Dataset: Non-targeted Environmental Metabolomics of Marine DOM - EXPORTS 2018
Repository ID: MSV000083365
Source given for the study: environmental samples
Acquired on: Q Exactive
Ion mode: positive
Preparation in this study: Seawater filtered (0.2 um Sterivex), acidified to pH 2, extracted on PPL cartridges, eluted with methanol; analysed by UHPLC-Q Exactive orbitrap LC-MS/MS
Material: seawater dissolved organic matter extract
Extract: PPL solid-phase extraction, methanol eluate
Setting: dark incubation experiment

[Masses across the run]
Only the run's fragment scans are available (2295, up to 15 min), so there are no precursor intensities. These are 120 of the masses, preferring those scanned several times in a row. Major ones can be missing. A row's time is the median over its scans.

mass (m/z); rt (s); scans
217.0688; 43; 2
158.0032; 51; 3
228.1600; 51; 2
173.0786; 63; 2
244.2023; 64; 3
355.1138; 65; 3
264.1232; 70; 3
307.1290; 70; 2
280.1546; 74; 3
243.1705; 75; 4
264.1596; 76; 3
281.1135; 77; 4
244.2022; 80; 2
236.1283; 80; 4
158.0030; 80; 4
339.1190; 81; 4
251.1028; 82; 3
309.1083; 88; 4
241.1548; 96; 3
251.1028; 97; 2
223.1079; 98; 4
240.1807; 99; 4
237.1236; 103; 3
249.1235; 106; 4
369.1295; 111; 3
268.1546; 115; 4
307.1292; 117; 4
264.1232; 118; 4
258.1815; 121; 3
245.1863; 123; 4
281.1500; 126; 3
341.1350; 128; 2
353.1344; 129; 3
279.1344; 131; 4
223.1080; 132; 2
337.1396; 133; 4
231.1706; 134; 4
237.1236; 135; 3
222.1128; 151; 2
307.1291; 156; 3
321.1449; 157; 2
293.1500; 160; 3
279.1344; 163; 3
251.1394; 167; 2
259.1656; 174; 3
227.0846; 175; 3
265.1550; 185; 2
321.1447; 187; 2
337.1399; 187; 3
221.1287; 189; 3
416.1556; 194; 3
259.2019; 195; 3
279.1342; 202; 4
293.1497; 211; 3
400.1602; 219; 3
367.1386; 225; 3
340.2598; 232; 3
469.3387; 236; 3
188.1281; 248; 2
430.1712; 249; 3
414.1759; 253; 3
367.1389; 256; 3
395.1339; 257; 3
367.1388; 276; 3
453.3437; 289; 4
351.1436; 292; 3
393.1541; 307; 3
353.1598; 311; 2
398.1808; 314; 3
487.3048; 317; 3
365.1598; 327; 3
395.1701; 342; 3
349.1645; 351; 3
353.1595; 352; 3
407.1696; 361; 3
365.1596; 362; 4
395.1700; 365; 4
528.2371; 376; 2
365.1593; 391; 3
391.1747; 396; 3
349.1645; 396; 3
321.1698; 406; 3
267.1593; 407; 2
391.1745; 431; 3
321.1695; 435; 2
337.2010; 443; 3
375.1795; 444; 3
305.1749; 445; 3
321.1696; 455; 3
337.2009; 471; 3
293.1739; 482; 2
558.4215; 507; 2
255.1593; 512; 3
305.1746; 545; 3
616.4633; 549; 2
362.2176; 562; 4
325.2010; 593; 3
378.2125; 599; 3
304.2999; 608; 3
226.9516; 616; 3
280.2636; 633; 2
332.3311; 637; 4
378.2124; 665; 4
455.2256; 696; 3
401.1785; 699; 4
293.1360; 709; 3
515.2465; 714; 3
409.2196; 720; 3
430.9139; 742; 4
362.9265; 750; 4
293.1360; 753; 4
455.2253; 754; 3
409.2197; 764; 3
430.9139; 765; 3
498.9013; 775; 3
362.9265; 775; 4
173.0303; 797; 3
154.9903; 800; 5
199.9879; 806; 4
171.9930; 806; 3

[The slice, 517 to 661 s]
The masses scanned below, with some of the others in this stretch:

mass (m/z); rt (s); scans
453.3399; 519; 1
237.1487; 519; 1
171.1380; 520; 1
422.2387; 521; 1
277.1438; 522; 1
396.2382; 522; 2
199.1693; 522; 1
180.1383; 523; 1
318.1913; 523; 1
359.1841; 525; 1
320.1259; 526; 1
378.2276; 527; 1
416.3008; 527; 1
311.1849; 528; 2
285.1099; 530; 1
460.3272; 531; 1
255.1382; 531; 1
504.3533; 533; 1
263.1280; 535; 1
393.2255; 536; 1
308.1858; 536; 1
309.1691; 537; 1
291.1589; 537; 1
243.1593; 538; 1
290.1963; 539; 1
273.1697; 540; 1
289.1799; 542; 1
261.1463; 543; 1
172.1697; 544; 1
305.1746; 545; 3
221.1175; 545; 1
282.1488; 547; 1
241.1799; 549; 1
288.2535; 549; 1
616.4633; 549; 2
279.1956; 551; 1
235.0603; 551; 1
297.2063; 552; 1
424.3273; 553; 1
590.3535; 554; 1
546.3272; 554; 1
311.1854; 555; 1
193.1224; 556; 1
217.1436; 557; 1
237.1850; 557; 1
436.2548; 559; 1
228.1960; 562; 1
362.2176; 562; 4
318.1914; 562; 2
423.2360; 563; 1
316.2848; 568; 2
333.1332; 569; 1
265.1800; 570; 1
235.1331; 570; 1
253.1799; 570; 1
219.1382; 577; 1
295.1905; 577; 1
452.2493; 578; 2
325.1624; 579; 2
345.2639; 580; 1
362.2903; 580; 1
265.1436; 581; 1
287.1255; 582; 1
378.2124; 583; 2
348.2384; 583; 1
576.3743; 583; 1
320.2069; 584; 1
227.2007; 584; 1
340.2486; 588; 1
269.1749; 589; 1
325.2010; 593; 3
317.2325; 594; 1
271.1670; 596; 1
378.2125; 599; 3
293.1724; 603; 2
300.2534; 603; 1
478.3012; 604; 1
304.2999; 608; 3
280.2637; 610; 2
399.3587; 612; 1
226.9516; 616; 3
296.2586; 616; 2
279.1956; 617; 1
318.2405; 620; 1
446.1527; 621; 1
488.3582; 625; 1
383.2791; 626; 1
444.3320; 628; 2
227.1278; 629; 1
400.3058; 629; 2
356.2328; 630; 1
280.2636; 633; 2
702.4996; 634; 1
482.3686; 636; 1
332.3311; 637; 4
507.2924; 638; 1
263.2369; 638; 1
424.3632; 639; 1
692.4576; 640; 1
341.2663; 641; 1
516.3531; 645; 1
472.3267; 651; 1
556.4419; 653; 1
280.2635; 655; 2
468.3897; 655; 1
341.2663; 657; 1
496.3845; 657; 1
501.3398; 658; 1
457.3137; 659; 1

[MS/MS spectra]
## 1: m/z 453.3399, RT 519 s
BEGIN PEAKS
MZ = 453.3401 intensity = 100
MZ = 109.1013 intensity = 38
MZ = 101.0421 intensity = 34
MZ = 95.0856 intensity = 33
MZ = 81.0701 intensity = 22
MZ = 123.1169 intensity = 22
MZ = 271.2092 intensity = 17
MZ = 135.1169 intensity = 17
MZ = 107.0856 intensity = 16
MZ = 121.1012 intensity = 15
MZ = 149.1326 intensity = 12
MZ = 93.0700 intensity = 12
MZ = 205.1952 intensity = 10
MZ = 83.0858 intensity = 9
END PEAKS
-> Candidate ion formulas, none certain: C27H49O3S+ 0.75. If C27H49O3S+: fragment formulas: 271.2092 C16H31OS+, 205.1952 C15H25+, 149.1326 C11H17+, 135.1169 C10H15+, 123.1169 C9H15+, 121.1012 C9H13+, 109.1013 C8H13+, 107.0856 C8H11+, 101.0421 C5H9S+, 95.0856 C7H11+, 93.0700 C7H9+, 83.0858 C6H11+, 81.0701 C6H9+. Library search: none.

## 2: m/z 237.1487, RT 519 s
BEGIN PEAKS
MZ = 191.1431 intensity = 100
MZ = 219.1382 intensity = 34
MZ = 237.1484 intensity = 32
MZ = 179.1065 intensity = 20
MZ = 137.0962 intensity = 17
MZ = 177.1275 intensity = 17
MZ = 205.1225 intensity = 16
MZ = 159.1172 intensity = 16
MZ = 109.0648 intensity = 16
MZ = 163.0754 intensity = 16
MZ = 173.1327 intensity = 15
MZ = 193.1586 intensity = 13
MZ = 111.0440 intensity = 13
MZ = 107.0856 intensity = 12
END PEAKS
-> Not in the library, but it fragments like Terrecyclic Acid (C=C1C(=O)CC2C3CCC(C(=O)O)C12CC3(C)C) offset by -12.0000 = -C. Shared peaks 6, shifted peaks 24. Likely C14H20O3, observed as [M+H]+. The formula is firmer than the structure.
Assigned peaks: 107.0856 = C8H11+ | 109.0648 = C7H9O+ | 159.1172 = C12H15+ (loss of C2H6O3) | 163.0754 = C10H11O2+ (loss of C4H10O) | 173.1327 = C13H17+ (loss of CH2O2 + H2O) | 177.1275 = C12H17O+ (loss of C2H4O2) | 191.1431 = C13H19O+ (loss of CH2O2) | 219.1382 = C14H19O2+ (loss of H2O) | 237.1484 = C14H21O3+ precursor

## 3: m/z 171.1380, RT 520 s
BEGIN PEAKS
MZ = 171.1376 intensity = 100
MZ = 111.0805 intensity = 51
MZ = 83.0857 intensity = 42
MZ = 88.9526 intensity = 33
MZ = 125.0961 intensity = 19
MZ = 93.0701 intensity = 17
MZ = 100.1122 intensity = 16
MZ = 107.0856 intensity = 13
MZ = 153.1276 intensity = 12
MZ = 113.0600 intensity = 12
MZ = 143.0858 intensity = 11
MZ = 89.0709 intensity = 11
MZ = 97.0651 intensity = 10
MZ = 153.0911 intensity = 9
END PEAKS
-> Likely formula C10H18O2 ([M+H]+, ion C10H19O2+).
Assigned peaks: 83.0857 = C6H11+ (loss of C4H8O2) | 93.0701 = C7H9+ | 97.0651 = C6H9O+ (loss of C4H10O) | 107.0856 = C8H11+ | 111.0805 = C7H11O+ (loss of C3H8O) | 113.0600 = C6H9O2+ (loss of C4H10) | 125.0961 = C8H13O+ (loss of C2H6O) | 153.1276 = C10H17O+ (loss of H2O) | 171.1376 = C10H19O2+ precursor

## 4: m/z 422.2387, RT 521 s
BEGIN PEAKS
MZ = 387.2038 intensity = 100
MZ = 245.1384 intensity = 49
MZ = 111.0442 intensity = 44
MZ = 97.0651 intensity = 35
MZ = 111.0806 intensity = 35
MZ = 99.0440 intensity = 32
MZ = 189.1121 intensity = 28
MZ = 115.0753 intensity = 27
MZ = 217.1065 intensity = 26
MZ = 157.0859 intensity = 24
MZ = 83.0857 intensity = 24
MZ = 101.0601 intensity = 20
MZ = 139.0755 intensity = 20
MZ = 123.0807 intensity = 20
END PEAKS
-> Likely formula C19H32O9 ([M+NH4]+, ion C19H36NO9+).
Assigned peaks: 83.0857 = C6H11+ | 97.0651 = C6H9O+ | 99.0440 = C5H7O2+ | 101.0601 = C5H9O2+ | 111.0442 = C6H7O2+ | 111.0806 = C7H11O+ | 115.0753 = C6H11O2+ | 139.0755 = C8H11O2+ | 157.0859 = C8H13O3+ | 189.1121 = C9H17O4+ | 217.1065 = C10H17O5+ | 245.1384 = C12H21O5+

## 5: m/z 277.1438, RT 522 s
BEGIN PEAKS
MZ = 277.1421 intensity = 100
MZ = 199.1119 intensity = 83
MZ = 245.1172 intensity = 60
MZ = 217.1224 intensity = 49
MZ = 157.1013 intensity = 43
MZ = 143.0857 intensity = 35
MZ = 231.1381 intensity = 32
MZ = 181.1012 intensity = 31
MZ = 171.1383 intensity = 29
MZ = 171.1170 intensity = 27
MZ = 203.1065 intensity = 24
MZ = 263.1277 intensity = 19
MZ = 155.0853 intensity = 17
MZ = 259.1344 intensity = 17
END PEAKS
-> The ion is C16H21O4+.
Assigned peaks: 143.0857 = C11H11+ | 155.0853 = C12H11+ | 157.1013 = C12H13+ | 171.1170 = C13H15+ | 181.1012 = C14H13+ | 199.1119 = C14H15O+ (loss of C2H6O3) | 203.1065 = C13H15O2+ (loss of C3H6O2) | 217.1224 = C14H17O2+ (loss of C2H4O2) | 231.1381 = C15H19O2+ (loss of CH2O2) | 245.1172 = C15H17O3+ (loss of CH4O) | 263.1277 = C15H19O4+ (loss of CH2) | 277.1421 = C16H21O4+ precursor

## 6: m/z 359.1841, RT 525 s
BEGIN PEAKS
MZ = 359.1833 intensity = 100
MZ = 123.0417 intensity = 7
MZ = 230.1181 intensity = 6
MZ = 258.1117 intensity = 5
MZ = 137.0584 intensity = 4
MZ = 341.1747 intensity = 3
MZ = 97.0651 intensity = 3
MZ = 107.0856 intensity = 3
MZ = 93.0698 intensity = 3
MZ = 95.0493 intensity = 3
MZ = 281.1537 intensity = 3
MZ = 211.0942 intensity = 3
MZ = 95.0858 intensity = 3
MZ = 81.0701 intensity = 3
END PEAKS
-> Precursor loses H2O to 341.1747. By mass alone: 107.0856 C8H11+, 97.0651 C6H9O+, 95.0858 C7H11+, 95.0493 C6H7O+, 93.0698 C7H9+, 81.0701 C6H9+. Formula: undetermined. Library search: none.

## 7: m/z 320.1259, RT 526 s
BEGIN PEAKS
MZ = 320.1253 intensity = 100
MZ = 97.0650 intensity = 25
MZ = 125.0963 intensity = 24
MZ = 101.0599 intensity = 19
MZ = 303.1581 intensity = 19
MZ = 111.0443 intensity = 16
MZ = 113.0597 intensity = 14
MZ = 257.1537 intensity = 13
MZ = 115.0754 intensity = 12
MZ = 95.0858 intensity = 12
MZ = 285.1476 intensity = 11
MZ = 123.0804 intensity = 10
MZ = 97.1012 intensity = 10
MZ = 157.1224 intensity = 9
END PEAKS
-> By mass alone: 157.1224 C9H17O2+, 125.0963 C8H13O+, 115.0754 C6H11O2+, 113.0597 C6H9O2+, 111.0443 C6H7O2+, 101.0599 C5H9O2+, 97.1012 C7H13+, 97.0650 C6H9O+, 95.0858 C7H11+. Formula: undetermined. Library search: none.

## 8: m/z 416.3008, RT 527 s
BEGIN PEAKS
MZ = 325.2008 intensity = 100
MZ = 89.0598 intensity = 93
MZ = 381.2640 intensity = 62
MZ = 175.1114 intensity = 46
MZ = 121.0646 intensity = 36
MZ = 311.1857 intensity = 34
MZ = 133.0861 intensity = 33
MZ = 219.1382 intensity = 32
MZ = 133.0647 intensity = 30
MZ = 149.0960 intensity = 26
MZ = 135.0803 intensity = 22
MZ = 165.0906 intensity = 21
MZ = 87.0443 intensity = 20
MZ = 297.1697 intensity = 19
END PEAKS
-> Likely formula C22H38O6 ([M+NH4]+, ion C22H42NO6+).
Assigned peaks: 87.0443 = C4H7O2+ | 121.0646 = C8H9O+ | 133.0647 = C9H9O+ | 135.0803 = C9H11O+ | 149.0960 = C10H13O+ | 165.0906 = C10H13O2+ | 175.1114 = C12H15O+ | 219.1382 = C14H19O2+ | 381.2640 = C22H37O5+ (loss of H2O + NH3)

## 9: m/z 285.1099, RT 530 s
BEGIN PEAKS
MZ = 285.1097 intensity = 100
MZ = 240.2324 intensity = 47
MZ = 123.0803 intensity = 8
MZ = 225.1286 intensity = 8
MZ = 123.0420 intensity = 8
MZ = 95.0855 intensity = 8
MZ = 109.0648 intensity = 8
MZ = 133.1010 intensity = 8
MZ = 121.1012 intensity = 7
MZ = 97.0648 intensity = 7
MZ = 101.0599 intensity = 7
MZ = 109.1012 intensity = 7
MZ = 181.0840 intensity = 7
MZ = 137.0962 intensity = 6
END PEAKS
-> Likely formula C15H18O4 ([M+Na]+, ion C15H18NaO4+).
Assigned peaks: 95.0855 = C7H11+ | 97.0648 = C6H9O+ | 101.0599 = C5H9O2+ | 109.0648 = C7H9O+ | 109.1012 = C8H13+ | 121.1012 = C9H13+ | 123.0420 = C5H8NaO2+ | 133.1010 = C10H13+ | 137.0962 = C9H13O+ | 181.0840 = C8H14NaO3+ | 285.1097 = C15H18NaO4+ precursor

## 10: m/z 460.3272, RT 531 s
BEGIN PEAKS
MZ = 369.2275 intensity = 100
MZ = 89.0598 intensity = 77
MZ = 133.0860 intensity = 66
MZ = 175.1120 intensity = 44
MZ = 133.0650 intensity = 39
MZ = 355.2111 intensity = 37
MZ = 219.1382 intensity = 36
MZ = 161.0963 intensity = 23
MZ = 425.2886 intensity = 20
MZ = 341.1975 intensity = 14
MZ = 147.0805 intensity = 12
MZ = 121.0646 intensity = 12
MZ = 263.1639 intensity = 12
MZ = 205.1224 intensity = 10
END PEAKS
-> Likely formula C24H42O7 ([M+NH4]+, ion C24H46NO7+).
Assigned peaks: 121.0646 = C8H9O+ | 133.0650 = C9H9O+ | 147.0805 = C10H11O+ | 161.0963 = C11H13O+ | 175.1120 = C12H15O+ | 205.1224 = C13H17O2+ | 219.1382 = C14H19O2+

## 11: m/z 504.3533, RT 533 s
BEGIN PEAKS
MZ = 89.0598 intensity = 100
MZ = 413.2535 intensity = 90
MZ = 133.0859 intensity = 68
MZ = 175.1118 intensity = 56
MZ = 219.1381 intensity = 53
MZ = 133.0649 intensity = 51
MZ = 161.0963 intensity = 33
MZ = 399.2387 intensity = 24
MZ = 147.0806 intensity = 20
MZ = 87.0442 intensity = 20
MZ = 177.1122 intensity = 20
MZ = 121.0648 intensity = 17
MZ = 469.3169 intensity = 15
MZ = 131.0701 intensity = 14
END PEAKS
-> Likely formula C26H46O8 ([M+NH4]+, ion C26H50NO8+).
Assigned peaks: 87.0442 = C4H7O2+ | 89.0598 = C4H9O2+ | 121.0648 = C8H9O+ | 131.0701 = C6H11O3+ | 133.0649 = C9H9O+ | 133.0859 = C6H13O3+ | 147.0806 = C10H11O+ | 161.0963 = C11H13O+ | 175.1118 = C12H15O+ | 177.1122 = C8H17O4+ | 219.1381 = C14H19O2+ | 469.3169 = C26H45O7+ (loss of H2O + NH3)

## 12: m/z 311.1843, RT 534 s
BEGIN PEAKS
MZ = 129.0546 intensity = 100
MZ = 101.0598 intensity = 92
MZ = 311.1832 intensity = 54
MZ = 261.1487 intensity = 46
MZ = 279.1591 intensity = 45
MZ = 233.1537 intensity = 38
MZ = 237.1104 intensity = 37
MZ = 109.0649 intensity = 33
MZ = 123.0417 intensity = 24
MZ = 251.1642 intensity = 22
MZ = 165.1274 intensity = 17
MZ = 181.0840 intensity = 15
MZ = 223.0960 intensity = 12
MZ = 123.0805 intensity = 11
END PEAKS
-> Precursor loses CH4O to 279.1591, C2H4O2 to 251.1642, C6H10O4 to 165.1274. By mass alone: 165.1274 C11H17O+, 129.0546 C6H9O3+, 109.0649 C7H9O+, 101.0598 C5H9O2+. Formula: undetermined. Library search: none.

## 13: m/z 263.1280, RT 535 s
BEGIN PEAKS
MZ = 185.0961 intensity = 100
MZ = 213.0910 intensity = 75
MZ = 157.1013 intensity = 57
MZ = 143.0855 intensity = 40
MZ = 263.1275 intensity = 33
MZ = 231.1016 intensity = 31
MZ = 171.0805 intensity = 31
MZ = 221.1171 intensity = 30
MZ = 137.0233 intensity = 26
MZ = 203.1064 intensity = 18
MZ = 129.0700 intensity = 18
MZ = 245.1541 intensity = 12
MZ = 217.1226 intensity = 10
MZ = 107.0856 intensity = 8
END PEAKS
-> The ion is C15H19O4+.
Assigned peaks: 107.0856 = C8H11+ | 129.0700 = C10H9+ | 137.0233 = C7H5O3+ | 143.0855 = C11H11+ | 157.1013 = C12H13+ | 171.0805 = C12H11O+ (loss of C3H8O3) | 185.0961 = C13H13O+ (loss of C2H6O3) | 203.1064 = C13H15O2+ (loss of C2H4O2) | 213.0910 = C14H13O2+ | 217.1226 = C14H17O2+ (loss of CH2O2) | 221.1171 = C13H17O3+ (loss of C2H2O) | 231.1016 = C14H15O3+ (loss of CH4O) | 263.1275 = C15H19O4+ precursor

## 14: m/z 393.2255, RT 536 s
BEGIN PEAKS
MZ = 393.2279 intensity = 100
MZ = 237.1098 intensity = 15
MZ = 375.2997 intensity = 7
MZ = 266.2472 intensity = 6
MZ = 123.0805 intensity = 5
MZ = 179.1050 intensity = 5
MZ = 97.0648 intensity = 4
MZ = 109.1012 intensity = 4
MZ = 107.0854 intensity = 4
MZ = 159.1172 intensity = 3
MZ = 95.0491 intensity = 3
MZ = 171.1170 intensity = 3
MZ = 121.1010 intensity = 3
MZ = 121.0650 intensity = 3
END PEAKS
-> By mass alone: 171.1170 C13H15+, 159.1172 C12H15+, 121.1010 C9H13+, 121.0650 C8H9O+, 109.1012 C8H13+, 107.0854 C8H11+, 97.0648 C6H9O+, 95.0491 C6H7O+. Formula: undetermined. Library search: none.

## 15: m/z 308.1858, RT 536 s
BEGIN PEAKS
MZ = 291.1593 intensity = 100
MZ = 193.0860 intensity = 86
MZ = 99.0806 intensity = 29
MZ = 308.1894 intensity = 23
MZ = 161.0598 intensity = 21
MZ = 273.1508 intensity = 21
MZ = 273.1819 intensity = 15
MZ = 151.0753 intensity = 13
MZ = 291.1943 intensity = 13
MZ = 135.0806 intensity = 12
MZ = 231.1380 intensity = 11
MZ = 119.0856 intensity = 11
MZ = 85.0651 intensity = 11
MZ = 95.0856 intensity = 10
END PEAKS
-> Likely formula C17H22O4 ([M+NH4]+, ion C17H26NO4+).
Assigned peaks: 85.0651 = C5H9O+ | 95.0856 = C7H11+ | 99.0806 = C6H11O+ | 119.0856 = C9H11+ | 135.0806 = C9H11O+ | 151.0753 = C9H11O2+ | 161.0598 = C10H9O2+ | 193.0860 = C11H13O3+ | 231.1380 = C15H19O2+ (loss of C2H7NO2) | 291.1593 = C17H23O4+ (loss of NH3) | 308.1894 = C17H26NO4+ precursor

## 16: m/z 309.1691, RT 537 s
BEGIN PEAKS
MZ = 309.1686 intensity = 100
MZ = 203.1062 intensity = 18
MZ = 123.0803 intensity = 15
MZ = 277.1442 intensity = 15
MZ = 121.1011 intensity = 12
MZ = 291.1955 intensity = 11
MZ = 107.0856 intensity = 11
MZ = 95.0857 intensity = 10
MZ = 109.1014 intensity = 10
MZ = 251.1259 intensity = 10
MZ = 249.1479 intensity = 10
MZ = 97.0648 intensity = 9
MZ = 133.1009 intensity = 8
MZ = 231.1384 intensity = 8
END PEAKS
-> The ion is C17H25O5+.
Assigned peaks: 95.0857 = C7H11+ | 97.0648 = C6H9O+ | 107.0856 = C8H11+ | 109.1014 = C8H13+ | 121.1011 = C9H13+ | 133.1009 = C10H13+ | 203.1062 = C13H15O2+ | 231.1384 = C15H19O2+ (loss of C2H6O3) | 249.1479 = C15H21O3+ (loss of C2H4O2) | 277.1442 = C16H21O4+ (loss of CH4O) | 309.1686 = C17H25O5+ precursor

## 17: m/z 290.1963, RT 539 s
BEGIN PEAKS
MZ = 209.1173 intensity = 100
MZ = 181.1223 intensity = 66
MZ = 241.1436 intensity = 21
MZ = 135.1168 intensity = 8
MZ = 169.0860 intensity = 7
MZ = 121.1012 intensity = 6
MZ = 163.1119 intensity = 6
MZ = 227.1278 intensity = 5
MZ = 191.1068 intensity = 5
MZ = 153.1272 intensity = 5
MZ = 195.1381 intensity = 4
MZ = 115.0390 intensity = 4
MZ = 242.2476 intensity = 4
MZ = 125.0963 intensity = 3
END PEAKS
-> Likely formula C14H24O5 ([M+NH4]+, ion C14H28NO5+).
Assigned peaks: 121.1012 = C9H13+ | 135.1168 = C10H15+ | 153.1272 = C10H17O+ | 163.1119 = C11H15O+ | 181.1223 = C11H17O2+ | 191.1068 = C12H15O2+ | 195.1381 = C12H19O2+ | 209.1173 = C12H17O3+ | 227.1278 = C12H19O4+ | 241.1436 = C13H21O4+

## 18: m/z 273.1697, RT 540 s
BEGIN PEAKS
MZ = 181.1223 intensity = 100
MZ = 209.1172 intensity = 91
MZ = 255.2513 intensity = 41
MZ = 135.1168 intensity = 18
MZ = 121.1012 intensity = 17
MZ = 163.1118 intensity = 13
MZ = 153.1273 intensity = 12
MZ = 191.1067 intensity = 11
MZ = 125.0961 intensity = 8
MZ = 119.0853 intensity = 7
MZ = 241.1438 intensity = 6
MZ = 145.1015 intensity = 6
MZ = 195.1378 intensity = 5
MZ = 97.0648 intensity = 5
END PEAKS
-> Appears at about the same time as scan 17, and together they fit one molecule, C14H24O5, as [M+NH4]+ there and [M+H]+ here. That would make the ion C14H25O5+.
Possible structures for C14H24O5 [M+H]+ (probability): 11% dimethyl 4-oxododecanedioate, COC(=O)CCCCCCCC(=O)CCC(=O)OC | 89% something else
Assigned peaks: 97.0648 = C6H9O+ | 119.0853 = C9H11+ | 121.1012 = C9H13+ | 125.0961 = C8H13O+ | 135.1168 = C10H15+ | 145.1015 = C11H13+ | 153.1273 = C10H17O+ | 163.1118 = C11H15O+ | 181.1223 = C11H17O2+ (loss of C3H8O3) | 191.1067 = C12H15O2+ | 195.1378 = C12H19O2+ (loss of C2H6O3) | 209.1172 = C12H17O3+ | 241.1438 = C13H21O4+ (loss of CH4O)

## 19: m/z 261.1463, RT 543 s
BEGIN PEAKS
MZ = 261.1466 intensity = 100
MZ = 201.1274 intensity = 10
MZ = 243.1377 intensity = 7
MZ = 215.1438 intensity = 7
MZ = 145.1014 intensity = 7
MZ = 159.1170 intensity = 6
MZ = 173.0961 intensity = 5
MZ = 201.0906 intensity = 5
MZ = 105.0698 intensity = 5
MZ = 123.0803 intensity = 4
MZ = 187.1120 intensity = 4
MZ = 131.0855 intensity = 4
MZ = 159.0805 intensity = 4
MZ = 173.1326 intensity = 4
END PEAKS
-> Likely formula C14H22O3 ([M+Na]+, ion C14H22NaO3+). Another ion of the same compound would help confirm this.
Assigned peaks: 105.0698 = C8H9+ | 131.0855 = C10H11+ | 145.1014 = C11H13+ | 159.0805 = C11H11O+ | 159.1170 = C12H15+ | 173.0961 = C12H13O+ | 173.1326 = C13H17+ | 187.1120 = C13H15O+ | 201.1274 = C14H17O+ | 261.1466 = C14H22NaO3+ precursor

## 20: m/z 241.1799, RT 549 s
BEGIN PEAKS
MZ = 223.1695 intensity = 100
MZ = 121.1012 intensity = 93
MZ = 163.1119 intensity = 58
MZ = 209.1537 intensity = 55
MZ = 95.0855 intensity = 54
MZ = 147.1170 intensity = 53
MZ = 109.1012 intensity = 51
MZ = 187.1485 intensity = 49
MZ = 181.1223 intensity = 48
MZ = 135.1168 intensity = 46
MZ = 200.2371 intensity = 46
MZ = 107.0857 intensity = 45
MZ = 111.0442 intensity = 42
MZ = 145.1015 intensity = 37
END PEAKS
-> The ion is C14H25O3+.
Assigned peaks: 95.0855 = C7H11+ | 107.0857 = C8H11+ | 109.1012 = C8H13+ | 111.0442 = C6H7O2+ | 121.1012 = C9H13+ | 135.1168 = C10H15+ | 145.1015 = C11H13+ | 147.1170 = C11H15+ | 163.1119 = C11H15O+ | 181.1223 = C11H17O2+ (loss of C3H8O) | 187.1485 = C14H19+ (loss of 3 H2O) | 209.1537 = C13H21O2+ (loss of CH4O) | 223.1695 = C14H23O2+ (loss of H2O)

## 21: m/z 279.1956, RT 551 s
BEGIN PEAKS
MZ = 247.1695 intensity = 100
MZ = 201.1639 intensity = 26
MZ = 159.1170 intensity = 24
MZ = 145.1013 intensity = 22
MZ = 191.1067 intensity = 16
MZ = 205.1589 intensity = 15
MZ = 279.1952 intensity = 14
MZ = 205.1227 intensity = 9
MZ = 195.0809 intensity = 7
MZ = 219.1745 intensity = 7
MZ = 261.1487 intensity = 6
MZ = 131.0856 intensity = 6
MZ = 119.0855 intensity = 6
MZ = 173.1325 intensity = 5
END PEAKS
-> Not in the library, but it fragments like Methyl jasmonate (CCC=CCC1C(=O)CCC1CC(=O)OC) offset by +54.0470 = +C4H6. (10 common, 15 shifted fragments) So [M+H]+ of C17H26O3. Treat the relationship as a lead only.
Assigned peaks: 119.0855 = C9H11+ | 131.0856 = C10H11+ | 145.1013 = C11H13+ | 159.1170 = C12H15+ | 173.1325 = C13H17+ | 191.1067 = C12H15O2+ (loss of C5H12O) | 201.1639 = C15H21+ (loss of C2H6O3) | 205.1227 = C13H17O2+ (loss of C4H10O) | 205.1589 = C14H21O+ (loss of C3H6O2) | 219.1745 = C15H23O+ (loss of C2H4O2) | 247.1695 = C16H23O2+ (loss of CH4O) | 279.1952 = C17H27O3+ precursor

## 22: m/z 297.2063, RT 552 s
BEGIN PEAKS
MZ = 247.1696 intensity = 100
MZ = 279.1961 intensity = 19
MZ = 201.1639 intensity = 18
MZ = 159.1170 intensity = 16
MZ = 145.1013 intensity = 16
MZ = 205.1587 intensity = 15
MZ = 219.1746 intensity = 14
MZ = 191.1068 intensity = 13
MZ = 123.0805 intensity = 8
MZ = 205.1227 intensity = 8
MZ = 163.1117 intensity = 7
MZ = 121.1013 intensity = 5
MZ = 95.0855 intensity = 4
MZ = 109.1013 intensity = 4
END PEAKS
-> The ion is C17H29O4+.
Assigned peaks: 95.0855 = C7H11+ | 109.1013 = C8H13+ | 121.1013 = C9H13+ | 145.1013 = C11H13+ | 159.1170 = C12H15+ | 163.1117 = C11H15O+ | 201.1639 = C15H21+ | 205.1587 = C14H21O+ (loss of C3H8O3) | 219.1746 = C15H23O+ (loss of C2H6O3) | 247.1696 = C16H23O2+ | 279.1961 = C17H27O3+ (loss of H2O)

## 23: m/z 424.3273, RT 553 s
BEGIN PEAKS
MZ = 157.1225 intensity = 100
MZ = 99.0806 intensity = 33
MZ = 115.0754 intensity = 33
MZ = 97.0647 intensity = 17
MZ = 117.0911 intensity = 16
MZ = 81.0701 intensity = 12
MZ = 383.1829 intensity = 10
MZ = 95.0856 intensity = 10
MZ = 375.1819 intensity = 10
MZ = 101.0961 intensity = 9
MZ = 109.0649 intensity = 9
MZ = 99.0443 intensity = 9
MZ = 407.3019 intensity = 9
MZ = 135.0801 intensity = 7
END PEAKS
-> Likely formula C21H42O7 ([M+NH4]+, ion C21H46NO7+).
Possible structures for C21H42O7 [M+NH4]+ (probability): 41% C=CCOCC(C)OCC(C)OCC(C)OCC(C)OCC(C)OCC(C)O | 59% something else
Assigned peaks: 81.0701 = C6H9+ | 95.0856 = C7H11+ | 97.0647 = C6H9O+ | 99.0443 = C5H7O2+ | 99.0806 = C6H11O+ | 101.0961 = C6H13O+ | 109.0649 = C7H9O+ | 115.0754 = C6H11O2+ | 117.0911 = C6H13O2+ | 135.0801 = C9H11O+ | 157.1225 = C9H17O2+

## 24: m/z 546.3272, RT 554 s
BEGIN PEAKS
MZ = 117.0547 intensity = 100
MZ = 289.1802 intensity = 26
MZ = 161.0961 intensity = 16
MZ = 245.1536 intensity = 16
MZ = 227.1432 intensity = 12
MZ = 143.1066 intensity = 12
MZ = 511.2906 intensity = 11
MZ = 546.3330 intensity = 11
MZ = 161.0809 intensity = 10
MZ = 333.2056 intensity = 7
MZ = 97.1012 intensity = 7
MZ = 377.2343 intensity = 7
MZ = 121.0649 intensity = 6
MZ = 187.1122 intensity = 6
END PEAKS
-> Likely formula C27H44O10 ([M+NH4]+, ion C27H48NO10+).
Assigned peaks: 97.1012 = C7H13+ | 117.0547 = C5H9O3+ | 121.0649 = C8H9O+ | 143.1066 = C8H15O2+ | 161.0809 = C7H13O4+ | 161.0961 = C11H13O+ | 187.1122 = C13H15O+ | 227.1432 = C16H19O+ | 245.1536 = C16H21O2+ | 289.1802 = C18H25O3+ | 511.2906 = C27H43O9+ (loss of H2O + NH3) | 546.3330 = C27H48NO10+ precursor

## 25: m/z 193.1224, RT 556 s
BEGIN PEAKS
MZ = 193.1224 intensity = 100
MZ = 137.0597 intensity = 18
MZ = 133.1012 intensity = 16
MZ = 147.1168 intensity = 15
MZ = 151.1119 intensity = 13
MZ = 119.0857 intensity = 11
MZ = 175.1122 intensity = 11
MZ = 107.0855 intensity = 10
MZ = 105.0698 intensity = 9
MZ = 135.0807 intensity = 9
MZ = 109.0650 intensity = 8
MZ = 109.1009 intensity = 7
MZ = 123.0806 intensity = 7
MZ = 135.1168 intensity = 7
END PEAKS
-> The ion is C12H17O2+.
Assigned peaks: 105.0698 = C8H9+ (loss of C4H8O2) | 107.0855 = C8H11+ (loss of C4H6O2) | 109.0650 = C7H9O+ (loss of C5H8O) | 109.1009 = C8H13+ (loss of C4H4O2) | 119.0857 = C9H11+ (loss of C3H6O2) | 133.1012 = C10H13+ (loss of C2H4O2) | 135.0807 = C9H11O+ (loss of C3H6O) | 135.1168 = C10H15+ (loss of C2H2O2) | 137.0597 = C8H9O2+ (loss of C4H8) | 147.1168 = C11H15+ (loss of CH2O2) | 151.1119 = C10H15O+ (loss of C2H2O) | 175.1122 = C12H15O+ (loss of H2O) | 193.1224 = C12H17O2+ precursor

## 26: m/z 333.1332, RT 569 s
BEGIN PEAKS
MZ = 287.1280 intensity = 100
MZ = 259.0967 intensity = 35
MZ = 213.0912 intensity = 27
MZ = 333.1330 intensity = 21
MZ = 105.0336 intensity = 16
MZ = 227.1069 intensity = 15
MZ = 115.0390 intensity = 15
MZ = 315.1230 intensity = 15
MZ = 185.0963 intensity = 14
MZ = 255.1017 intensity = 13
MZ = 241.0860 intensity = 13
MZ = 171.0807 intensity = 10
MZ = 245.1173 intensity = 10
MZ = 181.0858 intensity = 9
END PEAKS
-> Likely formula C18H20O6 ([M+H]+, ion C18H21O6+).
Assigned peaks: 105.0336 = C7H5O+ | 115.0390 = C5H7O3+ | 171.0807 = C12H11O+ | 181.0858 = C10H13O3+ | 185.0963 = C13H13O+ | 213.0912 = C14H13O2+ | 227.1069 = C15H15O2+ | 241.0860 = C15H13O3+ (loss of C3H8O3) | 245.1173 = C15H17O3+ (loss of C3H4O3) | 255.1017 = C16H15O3+ (loss of C2H6O3) | 259.0967 = C15H15O4+ (loss of C3H6O2) | 287.1280 = C17H19O4+ (loss of CH2O2) | 315.1230 = C18H19O5+ (loss of H2O) | 333.1330 = C18H21O6+ precursor

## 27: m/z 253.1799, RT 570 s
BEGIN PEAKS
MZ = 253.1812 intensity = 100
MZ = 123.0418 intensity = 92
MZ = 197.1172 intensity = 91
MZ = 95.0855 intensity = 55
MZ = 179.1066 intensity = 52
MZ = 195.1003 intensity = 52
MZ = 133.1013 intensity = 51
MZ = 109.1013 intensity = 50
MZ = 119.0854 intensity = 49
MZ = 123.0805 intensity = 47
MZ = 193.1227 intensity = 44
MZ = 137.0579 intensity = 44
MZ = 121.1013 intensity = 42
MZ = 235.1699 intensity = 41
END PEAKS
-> Likely formula C15H24O3 ([M+H]+, ion C15H25O3+).
Assigned peaks: 95.0855 = C7H11+ | 109.1013 = C8H13+ | 119.0854 = C9H11+ | 121.1013 = C9H13+ | 133.1013 = C10H13+ | 179.1066 = C11H15O2+ (loss of C4H10O) | 193.1227 = C12H17O2+ (loss of C3H8O) | 197.1172 = C11H17O3+ (loss of C4H8) | 235.1699 = C15H23O2+ (loss of H2O) | 253.1812 = C15H25O3+ precursor

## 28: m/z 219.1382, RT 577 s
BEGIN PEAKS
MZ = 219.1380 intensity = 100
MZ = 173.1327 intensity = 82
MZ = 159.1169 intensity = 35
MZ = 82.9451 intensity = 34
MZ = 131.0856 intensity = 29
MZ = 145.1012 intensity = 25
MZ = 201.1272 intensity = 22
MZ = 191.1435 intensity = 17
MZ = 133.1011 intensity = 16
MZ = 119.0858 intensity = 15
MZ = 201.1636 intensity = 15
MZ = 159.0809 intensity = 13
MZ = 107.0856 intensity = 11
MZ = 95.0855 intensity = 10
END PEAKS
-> The ion is C14H19O2+.
Assigned peaks: 95.0855 = C7H11+ | 107.0856 = C8H11+ | 119.0858 = C9H11+ | 131.0856 = C10H11+ (loss of C4H8O2) | 133.1011 = C10H13+ (loss of C4H6O2) | 145.1012 = C11H13+ (loss of C3H6O2) | 159.0809 = C11H11O+ (loss of C3H8O) | 159.1169 = C12H15+ (loss of C2H4O2) | 173.1327 = C13H17+ (loss of CH2O2) | 191.1435 = C13H19O+ (loss of CO) | 201.1272 = C14H17O+ (loss of H2O) | 219.1380 = C14H19O2+ precursor

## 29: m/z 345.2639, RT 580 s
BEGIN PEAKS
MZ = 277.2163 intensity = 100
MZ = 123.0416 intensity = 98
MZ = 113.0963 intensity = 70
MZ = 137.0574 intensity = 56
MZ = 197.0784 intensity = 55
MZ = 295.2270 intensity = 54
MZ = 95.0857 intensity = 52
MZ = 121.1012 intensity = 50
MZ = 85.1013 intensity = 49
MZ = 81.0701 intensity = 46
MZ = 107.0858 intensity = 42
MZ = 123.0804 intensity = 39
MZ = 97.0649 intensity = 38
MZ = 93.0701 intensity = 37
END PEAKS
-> Tentatively the lipid FA 18:1;O3 methyl ester (C19H36O5, [M+H]+).
Assigned peaks: 81.0701 = C6H9+ | 85.1013 = C6H13+ | 93.0701 = C7H9+ | 95.0857 = C7H11+ | 97.0649 = C6H9O+ | 107.0858 = C8H11+ | 113.0963 = C7H13O+ | 121.1012 = C9H13+ | 277.2163 = C18H29O2+ | 295.2270 = C18H31O3+

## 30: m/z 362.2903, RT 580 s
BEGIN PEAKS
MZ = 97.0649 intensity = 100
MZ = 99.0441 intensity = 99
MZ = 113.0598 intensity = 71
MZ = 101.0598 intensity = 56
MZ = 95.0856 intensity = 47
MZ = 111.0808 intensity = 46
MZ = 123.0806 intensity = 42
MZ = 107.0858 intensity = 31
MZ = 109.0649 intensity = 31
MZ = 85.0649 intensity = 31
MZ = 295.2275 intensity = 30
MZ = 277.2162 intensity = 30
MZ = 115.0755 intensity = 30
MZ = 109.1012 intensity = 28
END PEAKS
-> Elutes with scan 29, and the two masses fit one molecule, C19H36O5, as [M+H]+ there and [M+NH4]+ here. That would make the ion C19H40NO5+.
Assigned peaks: 85.0649 = C5H9O+ | 95.0856 = C7H11+ | 97.0649 = C6H9O+ | 99.0441 = C5H7O2+ | 101.0598 = C5H9O2+ | 107.0858 = C8H11+ | 109.0649 = C7H9O+ | 109.1012 = C8H13+ | 111.0808 = C7H11O+ | 113.0598 = C6H9O2+ | 115.0755 = C6H11O2+ | 277.2162 = C18H29O2+ | 295.2275 = C18H31O3+

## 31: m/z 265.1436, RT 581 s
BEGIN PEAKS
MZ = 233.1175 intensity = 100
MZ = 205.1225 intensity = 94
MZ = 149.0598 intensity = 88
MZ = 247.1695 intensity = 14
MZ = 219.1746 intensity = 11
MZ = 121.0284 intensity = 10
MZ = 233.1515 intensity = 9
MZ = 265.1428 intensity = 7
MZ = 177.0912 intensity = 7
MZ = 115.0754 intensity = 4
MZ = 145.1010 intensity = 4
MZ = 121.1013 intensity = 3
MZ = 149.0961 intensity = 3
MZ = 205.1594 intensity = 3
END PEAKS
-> Likely formula C15H20O4 ([M+H]+, ion C15H21O4+).
Possible structures for C15H20O4 [M+H]+ (probability): 44% methyl 6-(4-ethoxyphenyl)-6-oxohexanoate, CCOc1ccc(C(=O)CCCCC(=O)OC)cc1 | 56% something else
Assigned peaks: 121.0284 = C7H5O2+ | 149.0598 = C9H9O2+ | 177.0912 = C11H13O2+ (loss of C4H8O2) | 205.1225 = C13H17O2+ (loss of C2H4O2) | 233.1175 = C14H17O3+ (loss of CH4O) | 265.1428 = C15H21O4+ precursor

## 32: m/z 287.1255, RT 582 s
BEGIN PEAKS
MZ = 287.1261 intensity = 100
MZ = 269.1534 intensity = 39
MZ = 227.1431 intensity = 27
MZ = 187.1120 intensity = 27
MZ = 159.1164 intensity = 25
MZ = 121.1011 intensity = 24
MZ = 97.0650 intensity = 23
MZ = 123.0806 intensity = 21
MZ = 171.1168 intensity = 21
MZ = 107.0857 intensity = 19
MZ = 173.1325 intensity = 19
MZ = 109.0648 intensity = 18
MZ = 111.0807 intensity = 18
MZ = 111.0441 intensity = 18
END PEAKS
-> Comes out with scan 31, and the two masses fit one molecule, C15H20O4, as [M+H]+ there and [M+Na]+ here. The ion is then C15H20NaO4+.
Assigned peaks: 97.0650 = C6H9O+ | 107.0857 = C8H11+ | 109.0648 = C7H9O+ | 111.0441 = C6H7O2+ | 111.0807 = C7H11O+ | 121.1011 = C9H13+ | 159.1164 = C12H15+ | 171.1168 = C13H15+ | 173.1325 = C13H17+ | 187.1120 = C13H15O+ | 287.1261 = C15H20NaO4+ precursor

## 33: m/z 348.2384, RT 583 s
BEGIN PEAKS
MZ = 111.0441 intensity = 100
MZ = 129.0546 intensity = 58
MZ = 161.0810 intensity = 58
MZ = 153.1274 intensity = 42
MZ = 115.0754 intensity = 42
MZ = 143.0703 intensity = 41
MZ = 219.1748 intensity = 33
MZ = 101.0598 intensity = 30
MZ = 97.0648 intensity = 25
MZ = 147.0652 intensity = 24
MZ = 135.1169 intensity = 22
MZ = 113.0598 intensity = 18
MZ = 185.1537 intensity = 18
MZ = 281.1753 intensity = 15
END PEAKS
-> Likely formula C17H30O6 ([M+NH4]+, ion C17H34NO6+). Likely class: Fatty Acyls.
Assigned peaks: 97.0648 = C6H9O+ | 101.0598 = C5H9O2+ | 111.0441 = C6H7O2+ | 113.0598 = C6H9O2+ | 115.0754 = C6H11O2+ | 129.0546 = C6H9O3+ | 135.1169 = C10H15+ | 143.0703 = C7H11O3+ | 147.0652 = C6H11O4+ | 153.1274 = C10H17O+ | 161.0810 = C7H13O4+ | 185.1537 = C11H21O2+ | 219.1748 = C15H23O+ | 281.1753 = C16H25O4+

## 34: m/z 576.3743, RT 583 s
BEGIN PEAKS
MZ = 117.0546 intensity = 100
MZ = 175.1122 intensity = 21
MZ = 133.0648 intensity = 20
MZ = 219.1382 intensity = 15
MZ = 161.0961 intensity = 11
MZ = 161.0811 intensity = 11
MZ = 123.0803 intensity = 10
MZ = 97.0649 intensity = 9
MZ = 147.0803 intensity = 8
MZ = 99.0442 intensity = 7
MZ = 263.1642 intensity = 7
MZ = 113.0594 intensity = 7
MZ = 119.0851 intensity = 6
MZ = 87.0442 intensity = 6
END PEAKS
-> Likely formula C29H50O10 ([M+NH4]+, ion C29H54NO10+).
Assigned peaks: 87.0442 = C4H7O2+ | 97.0649 = C6H9O+ | 99.0442 = C5H7O2+ | 113.0594 = C6H9O2+ | 117.0546 = C5H9O3+ | 119.0851 = C9H11+ | 133.0648 = C9H9O+ | 147.0803 = C10H11O+ | 161.0811 = C7H13O4+ | 161.0961 = C11H13O+ | 175.1122 = C12H15O+ | 219.1382 = C14H19O2+ | 263.1642 = C16H23O3+

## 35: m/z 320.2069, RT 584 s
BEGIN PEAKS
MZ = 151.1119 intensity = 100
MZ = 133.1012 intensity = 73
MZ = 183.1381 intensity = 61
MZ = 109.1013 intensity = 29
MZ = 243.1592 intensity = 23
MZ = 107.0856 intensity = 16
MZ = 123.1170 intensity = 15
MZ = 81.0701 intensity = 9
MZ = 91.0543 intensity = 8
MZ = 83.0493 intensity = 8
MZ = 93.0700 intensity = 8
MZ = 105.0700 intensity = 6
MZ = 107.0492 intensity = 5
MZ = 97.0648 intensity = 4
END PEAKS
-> The ion is C15H30NO6+.
Assigned peaks: 81.0701 = C6H9+ | 83.0493 = C5H7O+ | 91.0543 = C7H7+ | 93.0700 = C7H9+ | 105.0700 = C8H9+ | 107.0492 = C7H7O+ | 107.0856 = C8H11+ | 109.1013 = C8H13+ | 123.1170 = C9H15+ | 133.1012 = C10H13+ | 151.1119 = C10H15O+ | 183.1381 = C11H19O2+ | 243.1592 = C13H23O4+ (loss of C2H7NO2)

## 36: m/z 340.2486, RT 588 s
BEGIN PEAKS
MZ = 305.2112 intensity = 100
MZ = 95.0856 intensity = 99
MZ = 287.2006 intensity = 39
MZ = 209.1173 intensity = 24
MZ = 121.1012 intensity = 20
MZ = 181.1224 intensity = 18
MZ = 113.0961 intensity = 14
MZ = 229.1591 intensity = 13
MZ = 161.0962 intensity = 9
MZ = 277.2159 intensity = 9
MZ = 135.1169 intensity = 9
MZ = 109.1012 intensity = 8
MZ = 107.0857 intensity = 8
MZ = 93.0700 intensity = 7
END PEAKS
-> The ion is C19H34NO4+.
Assigned peaks: 93.0700 = C7H9+ | 95.0856 = C7H11+ | 107.0857 = C8H11+ | 109.1012 = C8H13+ | 113.0961 = C7H13O+ | 121.1012 = C9H13+ | 135.1169 = C10H15+ | 161.0962 = C11H13O+ | 181.1224 = C11H17O2+ | 209.1173 = C12H17O3+ | 229.1591 = C16H21O+ | 277.2159 = C18H29O2+ (loss of CH5NO2) | 287.2006 = C19H27O2+ (loss of 2 H2O + NH3) | 305.2112 = C19H29O3+ (loss of H2O + NH3)

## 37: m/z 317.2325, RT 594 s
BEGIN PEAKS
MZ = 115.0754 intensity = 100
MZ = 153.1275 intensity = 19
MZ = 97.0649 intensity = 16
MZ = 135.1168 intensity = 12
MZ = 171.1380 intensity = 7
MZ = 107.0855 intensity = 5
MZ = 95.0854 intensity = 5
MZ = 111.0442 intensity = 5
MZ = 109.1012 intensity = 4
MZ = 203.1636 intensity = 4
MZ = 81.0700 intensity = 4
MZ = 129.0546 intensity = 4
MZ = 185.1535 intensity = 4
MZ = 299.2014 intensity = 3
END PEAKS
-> Likely formula C17H32O5 ([M+H]+, ion C17H33O5+).
Assigned peaks: 81.0700 = C6H9+ | 95.0854 = C7H11+ | 97.0649 = C6H9O+ | 107.0855 = C8H11+ | 109.1012 = C8H13+ | 111.0442 = C6H7O2+ | 115.0754 = C6H11O2+ | 135.1168 = C10H15+ | 153.1275 = C10H17O+ | 171.1380 = C10H19O2+ | 203.1636 = C11H23O3+

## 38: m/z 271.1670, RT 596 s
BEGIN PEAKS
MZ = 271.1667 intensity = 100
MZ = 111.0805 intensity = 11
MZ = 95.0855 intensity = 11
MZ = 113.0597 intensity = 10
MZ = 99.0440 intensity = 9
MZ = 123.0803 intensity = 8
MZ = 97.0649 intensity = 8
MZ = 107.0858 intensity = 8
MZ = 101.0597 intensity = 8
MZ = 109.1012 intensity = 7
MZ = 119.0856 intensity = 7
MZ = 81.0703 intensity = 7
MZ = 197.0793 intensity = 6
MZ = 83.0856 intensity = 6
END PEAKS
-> The ion is C16H24NaO2+. Another ion of the same compound would help confirm this.
Assigned peaks: 81.0703 = C6H9+ | 83.0856 = C6H11+ | 95.0855 = C7H11+ | 97.0649 = C6H9O+ | 99.0440 = C5H7O2+ | 101.0597 = C5H9O2+ | 107.0858 = C8H11+ | 109.1012 = C8H13+ | 111.0805 = C7H11O+ | 113.0597 = C6H9O2+ | 119.0856 = C9H11+ | 271.1667 = C16H24NaO2+ precursor

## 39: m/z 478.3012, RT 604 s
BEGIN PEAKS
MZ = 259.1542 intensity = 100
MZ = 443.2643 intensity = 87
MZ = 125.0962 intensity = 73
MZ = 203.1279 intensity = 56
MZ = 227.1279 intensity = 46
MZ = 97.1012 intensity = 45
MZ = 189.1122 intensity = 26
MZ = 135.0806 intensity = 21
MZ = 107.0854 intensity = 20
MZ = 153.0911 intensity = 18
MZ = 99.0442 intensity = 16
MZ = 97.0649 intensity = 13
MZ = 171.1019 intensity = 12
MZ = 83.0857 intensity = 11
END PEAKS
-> Ion formula probably C23H44NO9+.
Assigned peaks: 83.0857 = C6H11+ | 97.0649 = C6H9O+ | 97.1012 = C7H13+ | 99.0442 = C5H7O2+ | 107.0854 = C8H11+ | 125.0962 = C8H13O+ | 135.0806 = C9H11O+ | 153.0911 = C9H13O2+ | 171.1019 = C9H15O3+ | 189.1122 = C9H17O4+ | 203.1279 = C10H19O4+ | 227.1279 = C12H19O4+ | 259.1542 = C13H23O5+ | 443.2643 = C23H39O8+ (loss of H2O + NH3)

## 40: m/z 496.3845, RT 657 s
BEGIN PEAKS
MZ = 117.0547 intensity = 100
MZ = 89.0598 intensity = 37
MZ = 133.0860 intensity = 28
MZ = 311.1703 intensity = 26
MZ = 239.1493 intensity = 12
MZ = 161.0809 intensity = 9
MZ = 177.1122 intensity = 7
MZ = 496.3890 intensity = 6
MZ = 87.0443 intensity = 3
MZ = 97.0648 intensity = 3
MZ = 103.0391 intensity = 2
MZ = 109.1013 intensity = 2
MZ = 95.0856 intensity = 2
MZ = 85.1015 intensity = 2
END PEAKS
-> Likely CCCCCCCCCCCCOCCOCCOCCOCCOCCOCC(=O)OC or a close isomer (C25H50O8, [M+NH4]+). Likely class: Carboxylic acids and derivatives.
Assigned peaks: 89.0598 = C4H9O2+ | 117.0547 = C5H9O3+ | 133.0860 = C6H13O3+ | 161.0809 = C7H13O4+ | 177.1122 = C8H17O4+ | 239.1493 = C10H23O6+ | 311.1703 = C13H27O8+ | 496.3890 = C25H54NO8+ precursor

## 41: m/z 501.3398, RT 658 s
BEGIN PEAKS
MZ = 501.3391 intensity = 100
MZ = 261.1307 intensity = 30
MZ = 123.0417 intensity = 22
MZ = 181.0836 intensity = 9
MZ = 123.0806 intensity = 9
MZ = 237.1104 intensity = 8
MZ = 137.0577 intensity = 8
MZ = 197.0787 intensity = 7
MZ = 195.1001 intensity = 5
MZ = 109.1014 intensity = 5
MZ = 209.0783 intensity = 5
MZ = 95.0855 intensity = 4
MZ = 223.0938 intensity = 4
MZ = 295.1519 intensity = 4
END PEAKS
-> Elutes with scan 40, and together they fit one molecule, C25H50O8, as [M+NH4]+ there and [M+Na]+ here. [M+Na]+ of C25H50O8; a weak lead is CCCCCCCCCCCCOCCOCCOCCOCCOCCOCC(=O)OC or something close to it. Likely class: Carboxylic acids and derivatives. Another ion of the same compound would help confirm this.
Assigned peaks: 95.0855 = C7H11+ | 109.1014 = C8H13+ | 123.0417 = C5H8NaO2+ | 137.0577 = C6H10NaO2+ | 181.0836 = C8H14NaO3+ | 195.1001 = C9H16NaO3+ | 197.0787 = C8H14NaO4+ | 261.1307 = C10H22NaO6+ | 501.3391 = C25H50NaO8+ precursor

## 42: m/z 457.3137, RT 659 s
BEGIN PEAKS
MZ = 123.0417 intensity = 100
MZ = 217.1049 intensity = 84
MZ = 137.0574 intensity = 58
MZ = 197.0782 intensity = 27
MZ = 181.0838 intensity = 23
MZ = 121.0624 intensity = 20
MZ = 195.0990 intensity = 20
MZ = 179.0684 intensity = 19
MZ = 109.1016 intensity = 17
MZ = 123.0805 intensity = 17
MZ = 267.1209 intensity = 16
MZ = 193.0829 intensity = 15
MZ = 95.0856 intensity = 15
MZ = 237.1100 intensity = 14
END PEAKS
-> Ion formula probably C23H46NaO7+.
Assigned peaks: 95.0856 = C7H11+ | 109.1016 = C8H13+ | 121.0624 = C6H10NaO+ | 123.0417 = C5H8NaO2+ | 137.0574 = C6H10NaO2+ | 181.0838 = C8H14NaO3+ | 195.0990 = C9H16NaO3+ | 197.0782 = C8H14NaO4+ | 217.1049 = C8H18NaO5+

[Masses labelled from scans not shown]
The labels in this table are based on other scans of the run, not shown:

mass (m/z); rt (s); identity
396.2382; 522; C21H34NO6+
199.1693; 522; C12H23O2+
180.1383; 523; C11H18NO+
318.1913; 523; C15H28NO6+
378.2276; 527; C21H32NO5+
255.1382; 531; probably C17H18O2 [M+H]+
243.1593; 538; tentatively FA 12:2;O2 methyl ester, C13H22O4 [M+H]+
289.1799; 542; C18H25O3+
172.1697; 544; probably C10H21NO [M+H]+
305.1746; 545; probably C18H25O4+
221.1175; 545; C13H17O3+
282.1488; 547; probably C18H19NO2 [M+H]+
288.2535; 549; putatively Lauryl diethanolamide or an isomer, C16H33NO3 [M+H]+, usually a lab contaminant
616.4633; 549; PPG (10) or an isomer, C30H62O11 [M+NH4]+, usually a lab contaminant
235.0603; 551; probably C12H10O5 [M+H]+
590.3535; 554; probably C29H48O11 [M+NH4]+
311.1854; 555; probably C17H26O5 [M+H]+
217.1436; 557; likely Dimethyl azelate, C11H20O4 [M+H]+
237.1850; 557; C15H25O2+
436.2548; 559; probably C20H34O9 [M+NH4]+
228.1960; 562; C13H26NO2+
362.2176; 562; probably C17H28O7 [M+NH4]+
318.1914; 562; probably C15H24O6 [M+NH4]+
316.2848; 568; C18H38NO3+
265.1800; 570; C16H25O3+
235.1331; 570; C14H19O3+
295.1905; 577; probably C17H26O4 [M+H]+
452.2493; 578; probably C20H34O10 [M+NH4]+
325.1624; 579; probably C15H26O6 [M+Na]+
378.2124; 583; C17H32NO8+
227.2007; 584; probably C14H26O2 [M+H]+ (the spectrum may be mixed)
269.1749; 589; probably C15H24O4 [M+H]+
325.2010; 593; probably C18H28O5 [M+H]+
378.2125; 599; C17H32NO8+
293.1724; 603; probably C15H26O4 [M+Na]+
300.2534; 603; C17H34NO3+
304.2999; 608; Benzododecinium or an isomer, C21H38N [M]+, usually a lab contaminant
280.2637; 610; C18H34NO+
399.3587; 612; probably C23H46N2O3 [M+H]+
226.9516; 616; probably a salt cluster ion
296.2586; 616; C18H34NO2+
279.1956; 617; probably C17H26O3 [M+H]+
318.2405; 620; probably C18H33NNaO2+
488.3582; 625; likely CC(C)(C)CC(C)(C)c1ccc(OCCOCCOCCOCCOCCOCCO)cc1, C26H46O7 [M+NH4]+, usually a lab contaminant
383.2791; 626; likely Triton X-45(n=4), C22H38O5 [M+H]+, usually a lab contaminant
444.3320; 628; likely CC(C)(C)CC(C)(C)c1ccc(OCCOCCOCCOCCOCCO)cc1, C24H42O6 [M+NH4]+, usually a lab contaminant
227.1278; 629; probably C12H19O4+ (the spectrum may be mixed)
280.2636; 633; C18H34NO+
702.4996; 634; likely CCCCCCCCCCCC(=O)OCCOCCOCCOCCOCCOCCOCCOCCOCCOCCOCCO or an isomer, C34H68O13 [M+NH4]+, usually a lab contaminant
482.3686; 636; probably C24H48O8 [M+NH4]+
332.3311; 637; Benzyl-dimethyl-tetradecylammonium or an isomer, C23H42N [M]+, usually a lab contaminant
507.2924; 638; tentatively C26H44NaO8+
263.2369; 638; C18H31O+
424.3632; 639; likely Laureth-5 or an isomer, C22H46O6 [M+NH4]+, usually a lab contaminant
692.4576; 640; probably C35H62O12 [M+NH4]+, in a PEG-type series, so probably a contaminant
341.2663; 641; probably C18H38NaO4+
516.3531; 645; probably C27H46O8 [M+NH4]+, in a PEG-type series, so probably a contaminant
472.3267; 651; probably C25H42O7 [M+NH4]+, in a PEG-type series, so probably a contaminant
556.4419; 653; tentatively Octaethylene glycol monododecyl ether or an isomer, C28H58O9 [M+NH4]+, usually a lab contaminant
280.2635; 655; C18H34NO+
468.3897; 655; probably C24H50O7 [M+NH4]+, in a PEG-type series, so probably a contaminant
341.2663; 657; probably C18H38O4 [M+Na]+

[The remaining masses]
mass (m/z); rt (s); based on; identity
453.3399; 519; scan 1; unknown
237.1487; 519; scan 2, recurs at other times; probably C14H20O3 [M+H]+ (perhaps background, or a peak's tail)
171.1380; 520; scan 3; probably C10H18O2 [M+H]+
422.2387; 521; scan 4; probably C19H32O9 [M+NH4]+
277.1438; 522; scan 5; C16H21O4+
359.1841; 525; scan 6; unknown
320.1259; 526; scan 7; unknown
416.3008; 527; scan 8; probably C22H38O6 [M+NH4]+
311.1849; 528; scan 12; unknown
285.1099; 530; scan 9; probably C15H18O4 [M+Na]+
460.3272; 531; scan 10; probably C24H42O7 [M+NH4]+
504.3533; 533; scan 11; probably C26H46O8 [M+NH4]+
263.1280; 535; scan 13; C15H19O4+
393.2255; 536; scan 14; unknown
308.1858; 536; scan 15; probably C17H22O4 [M+NH4]+
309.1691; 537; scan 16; C17H25O5+
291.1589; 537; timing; probably [M+H]+ of the molecule that gives 308.1858 (C17H22O4)
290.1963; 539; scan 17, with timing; probably [M+NH4]+ of the molecule that gives 273.1697 (C14H24O5)
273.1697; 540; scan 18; probably C14H24O5 [M+H]+
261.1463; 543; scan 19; probably C14H22O3 [M+Na]+
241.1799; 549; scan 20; C14H25O3+
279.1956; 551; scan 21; probably C17H26O3 [M+H]+
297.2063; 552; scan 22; C17H29O4+
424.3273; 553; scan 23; probably C21H42O7 [M+NH4]+
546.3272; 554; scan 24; probably C27H44O10 [M+NH4]+
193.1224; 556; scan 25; C12H17O2+
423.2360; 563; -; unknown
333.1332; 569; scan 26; probably C18H20O6 [M+H]+
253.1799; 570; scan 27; probably C15H24O3 [M+H]+
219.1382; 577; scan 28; C14H19O2+
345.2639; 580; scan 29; tentatively FA 18:1;O3 methyl ester, C19H36O5 [M+H]+
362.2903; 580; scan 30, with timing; probably [M+NH4]+ of the molecule that gives 345.2639 (tentatively FA 18:1;O3 methyl ester)
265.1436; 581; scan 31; probably C15H20O4 [M+H]+
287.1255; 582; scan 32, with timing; probably [M+Na]+ of the molecule that gives 265.1436 (C15H20O4)
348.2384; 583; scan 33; probably C17H30O6 [M+NH4]+
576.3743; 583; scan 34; probably C29H50O10 [M+NH4]+
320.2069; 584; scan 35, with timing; probably [M+NH4]+ of the molecule that gives 325.1624 (C15H26O6)
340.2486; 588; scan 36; C19H34NO4+
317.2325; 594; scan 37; probably C17H32O5 [M+H]+
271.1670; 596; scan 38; probably C16H24NaO2+
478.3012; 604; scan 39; tentatively C23H44NO9+
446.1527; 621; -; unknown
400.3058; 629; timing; probably [M+NH4]+ of the molecule that gives 383.2791 (likely Triton X-45(n=4)), usually a lab contaminant
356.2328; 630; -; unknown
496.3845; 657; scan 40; likely CCCCCCCCCCCCOCCOCCOCCOCCOCCOCC(=O)OC or an isomer, C25H50O8 [M+NH4]+, usually a lab contaminant
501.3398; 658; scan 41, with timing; probably [M+Na]+ of the molecule that gives 496.3845 (likely CCCCCCCCCCCCOCCOCCOCCOCCOCCOCC(=O)OC or an isomer), usually a lab contaminant
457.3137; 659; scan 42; tentatively C23H46NaO7+

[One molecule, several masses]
- At 536 s, 2 masses probably come from one molecule, C17H22O4: 308.1858 [M+NH4]+ and 291.1589 [M+H]+.
- At 540 s, 2 masses probably come from one molecule, C14H24O5: 273.1697 [M+H]+ and 290.1963 [M+NH4]+.
- At 579 s, 2 masses probably come from one molecule, C15H26O6: 325.1624 [M+Na]+ and 320.2069 [M+NH4]+.
- At 580 s, 2 masses probably come from one molecule, tentatively FA 18:1;O3 methyl ester (C19H36O5): 345.2639 [M+H]+ and 362.2903 [M+NH4]+.
- At 581 s, 2 masses probably come from one molecule, C15H20O4: 265.1436 [M+H]+ and 287.1255 [M+Na]+.
- At 626 s, 2 masses probably come from one molecule, likely Triton X-45(n=4) (C22H38O5), usually a lab contaminant: 383.2791 [M+H]+ and 400.3058 [M+NH4]+.
- At 657 s, 2 masses probably come from one molecule, likely CCCCCCCCCCCCOCCOCCOCCOCCOCCOCC(=O)OC or an isomer (C25H50O8), usually a lab contaminant: 496.3845 [M+NH4]+ and 501.3398 [M+Na]+.